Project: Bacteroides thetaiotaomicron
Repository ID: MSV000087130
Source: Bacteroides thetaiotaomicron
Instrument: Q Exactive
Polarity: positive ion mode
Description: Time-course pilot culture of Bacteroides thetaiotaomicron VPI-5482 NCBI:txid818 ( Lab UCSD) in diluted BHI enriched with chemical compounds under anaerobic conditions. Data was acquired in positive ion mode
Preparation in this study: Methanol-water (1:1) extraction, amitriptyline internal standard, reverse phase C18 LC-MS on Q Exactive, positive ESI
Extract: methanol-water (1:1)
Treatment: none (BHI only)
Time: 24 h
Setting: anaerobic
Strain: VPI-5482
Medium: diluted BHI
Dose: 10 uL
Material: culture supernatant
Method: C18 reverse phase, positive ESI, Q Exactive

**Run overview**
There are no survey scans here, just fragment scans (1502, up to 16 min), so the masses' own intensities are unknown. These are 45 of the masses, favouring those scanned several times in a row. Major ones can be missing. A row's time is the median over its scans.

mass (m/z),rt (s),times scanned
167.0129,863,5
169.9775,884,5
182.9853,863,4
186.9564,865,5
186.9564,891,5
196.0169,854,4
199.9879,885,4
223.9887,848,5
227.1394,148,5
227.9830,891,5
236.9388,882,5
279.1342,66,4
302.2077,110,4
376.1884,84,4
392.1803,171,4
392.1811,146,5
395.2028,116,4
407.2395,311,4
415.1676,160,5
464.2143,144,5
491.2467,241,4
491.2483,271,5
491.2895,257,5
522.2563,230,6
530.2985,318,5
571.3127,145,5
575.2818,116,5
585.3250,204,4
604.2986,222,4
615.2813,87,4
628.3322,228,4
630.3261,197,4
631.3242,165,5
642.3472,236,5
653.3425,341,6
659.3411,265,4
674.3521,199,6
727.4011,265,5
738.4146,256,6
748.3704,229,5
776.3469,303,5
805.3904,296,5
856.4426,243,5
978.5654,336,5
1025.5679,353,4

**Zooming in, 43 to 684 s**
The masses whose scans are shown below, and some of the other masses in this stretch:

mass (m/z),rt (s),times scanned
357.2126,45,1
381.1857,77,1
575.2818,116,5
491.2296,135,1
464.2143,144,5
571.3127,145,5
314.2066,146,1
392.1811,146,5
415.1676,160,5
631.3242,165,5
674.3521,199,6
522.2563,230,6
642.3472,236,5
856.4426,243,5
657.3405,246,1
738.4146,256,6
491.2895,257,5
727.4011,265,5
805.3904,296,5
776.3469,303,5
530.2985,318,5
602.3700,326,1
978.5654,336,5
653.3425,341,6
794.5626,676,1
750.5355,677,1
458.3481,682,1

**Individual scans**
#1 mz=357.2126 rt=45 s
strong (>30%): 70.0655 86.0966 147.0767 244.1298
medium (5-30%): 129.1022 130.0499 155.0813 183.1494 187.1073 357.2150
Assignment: C16H29N4O5+; most likely C16H28N4O5 as [M+H]+. No structure assigned.
Peak formulas, by exact mass: 357.2150 precursor; 244.1298 C10H18N3O4+; 187.1073 C8H15N2O3+; 183.1494 C10H19N2O+; 155.0813 C7H11N2O2+; 147.0767 C5H11N2O3+; 130.0499 C5H8NO3+; 129.1022 C6H13N2O+; 86.0966 C5H12N+; 70.0655 C4H8N+
Ranked candidates for C16H28N4O5 [M+H]+: Leu-Pro-Gln, CC(C)CC(N)C(=O)N1CCCC1C(=O)NC(CCC(N)=O)C(=O)O 0.24; Ile-Pro-Gln, CCC(C)C(N)C(=O)N1CCCC1C(=O)NC(CCC(N)=O)C(=O)O 0.15; something else 0.61

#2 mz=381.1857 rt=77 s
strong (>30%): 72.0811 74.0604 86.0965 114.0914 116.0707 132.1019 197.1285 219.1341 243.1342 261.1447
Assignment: C15H29N2O9+; most likely C15H28N2O9 as [M+H]+. No structure assigned.
Peak formulas, by exact mass: 261.1447 C11H21N2O5+; 243.1342 C11H19N2O4+; 219.1341 C9H19N2O4+; 197.1285 C10H17N2O2+; 132.1019 C6H14NO2+; 116.0707 C5H10NO2+; 114.0914 C6H12NO+; 86.0965 C5H12N+; 74.0604 C3H8NO+; 72.0811 C4H10N+

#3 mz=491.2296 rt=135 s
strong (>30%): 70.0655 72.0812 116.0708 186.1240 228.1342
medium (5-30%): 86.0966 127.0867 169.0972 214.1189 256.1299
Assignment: Best ion formula, uncertain: C19H35N6O7S+. The call may need more than this one scan.
Peak formulas, by exact mass: 256.1299 C11H18N3O4+; 228.1342 C10H18N3O3+; 214.1189 C9H16N3O3+; 186.1240 C8H16N3O2+; 169.0972 C8H13N2O2+; 127.0867 C6H11N2O+; 116.0708 C5H10NO2+; 86.0966 C5H12N+; 72.0812 C4H10N+; 70.0655 C4H8N+
Ranked candidates for C19H34N6O7S [M+H]+: CSCCC(NC(=O)CNC(=O)C(N)C(C)C)C(=O)NCC(=O)NC(CCC(N)=O)C(=O)O 0.07; CSCCC(NC(=O)C(NC(=O)CN)C(C)C)C(=O)NCC(=O)NC(CCC(N)=O)C(=O)O (in silico) 0.04; something else 0.89

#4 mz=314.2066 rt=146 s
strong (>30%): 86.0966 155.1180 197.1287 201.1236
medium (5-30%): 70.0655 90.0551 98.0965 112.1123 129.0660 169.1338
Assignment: C15H28N3O4+; most likely C15H27N3O4 as [M+H]+. No structure assigned.
Peak formulas, by exact mass: 201.1236 C9H17N2O3+; 197.1287 C10H17N2O2+; 169.1338 C9H17N2O+; 155.1180 C8H15N2O+; 129.0660 C5H9N2O2+; 112.1123 C7H14N+; 98.0965 C6H12N+; 90.0551 C3H8NO2+; 86.0966 C5H12N+; 70.0655 C4H8N+

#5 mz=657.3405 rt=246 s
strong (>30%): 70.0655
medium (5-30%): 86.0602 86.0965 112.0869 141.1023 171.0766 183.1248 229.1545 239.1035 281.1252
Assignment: Small ions: 171.0766 C7H11N2O3+, 141.1023 C7H13N2O+, 112.0869 C5H10N3+, 86.0965 C5H12N+, 86.0602 C4H8NO+, 70.0655 C4H8N+. Often a marker: 86.0965 (leucine or isoleucine immonium), 70.0655 (proline immonium); isomers are possible.

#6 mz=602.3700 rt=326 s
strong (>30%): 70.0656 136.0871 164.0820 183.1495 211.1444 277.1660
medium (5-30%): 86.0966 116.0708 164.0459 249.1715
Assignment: Small ions: 136.0871 C7H10N3+, 116.0708 C5H10NO2+, 86.0966 C5H12N+, 70.0656 C4H8N+. Often a marker: 86.0966 (leucine or isoleucine immonium), 70.0656 (proline immonium); isomers are possible.

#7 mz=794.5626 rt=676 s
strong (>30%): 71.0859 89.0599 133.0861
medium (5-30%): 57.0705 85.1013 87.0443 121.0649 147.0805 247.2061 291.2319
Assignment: Small ions: 133.0861 C6H13O3+, 121.0649 C8H9O+, 89.0599 C4H9O2+, 87.0443 C4H7O2+, 85.1013 C6H13+, 71.0859 C5H11+, 57.0705 C4H9+. Often a marker: 133.0861 (polyethylene glycol unit), 89.0599 (polyethylene glycol unit); isomers are possible.

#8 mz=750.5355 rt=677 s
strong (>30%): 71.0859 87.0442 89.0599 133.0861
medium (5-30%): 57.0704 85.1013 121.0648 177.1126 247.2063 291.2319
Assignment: Best ion formula, uncertain: C39H76NO12+.
Peak formulas, by exact mass: 291.2319 C19H31O2+; 247.2063 C17H27O+; 177.1126 C8H17O4+; 133.0861 C6H13O3+; 121.0648 C8H9O+; 89.0599 C4H9O2+; 87.0442 C4H7O2+; 85.1013 C6H13+; 71.0859 C5H11+; 57.0704 C4H9+
Ranked candidates for C39H72O12 [M+NH4]+: CCCCCCCCCc1ccc(OCCOCCOCCOCCOCCOCCOCCOCCOCCOCCOCCOCC)cc1 0.13; something else 0.87

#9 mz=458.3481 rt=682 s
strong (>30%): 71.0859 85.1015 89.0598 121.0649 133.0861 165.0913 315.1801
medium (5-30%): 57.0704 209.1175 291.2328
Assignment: C25H48NO6+; most likely C25H44O6 as [M+NH4]+. No structure assigned.
Peak formulas, by exact mass: 315.1801 C16H27O6+; 209.1175 C12H17O3+; 165.0913 C10H13O2+; 121.0649 C8H9O+; 85.1015 C6H13+; 71.0859 C5H11+; 57.0704 C4H9+
Ranked candidates for C25H44O6 [M+NH4]+: CCCCCCC(C)(C)c1ccc(OCCOCCOCCOCCOCCO)cc1 0.28; CCCCCCCCCc1ccc(OCCOCCOCCOCCOCCO)cc1 0.14; something else 0.58

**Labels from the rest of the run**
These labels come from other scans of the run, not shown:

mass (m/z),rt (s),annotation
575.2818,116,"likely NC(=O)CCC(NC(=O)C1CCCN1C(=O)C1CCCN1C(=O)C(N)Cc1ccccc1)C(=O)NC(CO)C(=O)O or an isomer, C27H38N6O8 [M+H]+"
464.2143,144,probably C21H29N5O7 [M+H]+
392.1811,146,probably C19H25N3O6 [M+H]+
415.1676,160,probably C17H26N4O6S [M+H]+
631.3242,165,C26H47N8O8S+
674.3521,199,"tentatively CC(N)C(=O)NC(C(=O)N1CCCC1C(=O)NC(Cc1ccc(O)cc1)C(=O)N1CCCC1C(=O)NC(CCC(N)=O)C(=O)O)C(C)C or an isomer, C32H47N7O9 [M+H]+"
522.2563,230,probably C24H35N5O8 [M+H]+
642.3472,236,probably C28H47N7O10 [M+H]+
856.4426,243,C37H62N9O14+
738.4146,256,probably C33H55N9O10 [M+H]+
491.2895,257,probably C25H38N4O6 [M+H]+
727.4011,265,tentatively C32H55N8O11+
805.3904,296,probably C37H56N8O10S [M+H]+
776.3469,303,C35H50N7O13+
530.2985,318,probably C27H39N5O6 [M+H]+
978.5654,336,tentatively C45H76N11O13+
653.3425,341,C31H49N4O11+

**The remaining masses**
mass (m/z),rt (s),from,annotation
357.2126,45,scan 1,probably C16H28N4O5 [M+H]+
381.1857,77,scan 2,probably C15H28N2O9 [M+H]+
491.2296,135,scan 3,tentatively C19H35N6O7S+
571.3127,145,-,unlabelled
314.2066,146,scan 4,probably C15H27N3O4 [M+H]+
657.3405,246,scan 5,unlabelled
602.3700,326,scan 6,unlabelled
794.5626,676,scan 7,unlabelled
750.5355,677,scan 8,tentatively C39H76NO12+
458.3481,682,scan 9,"probably C25H44O6 [M+NH4]+, in a PEG-type series, so probably a contaminant"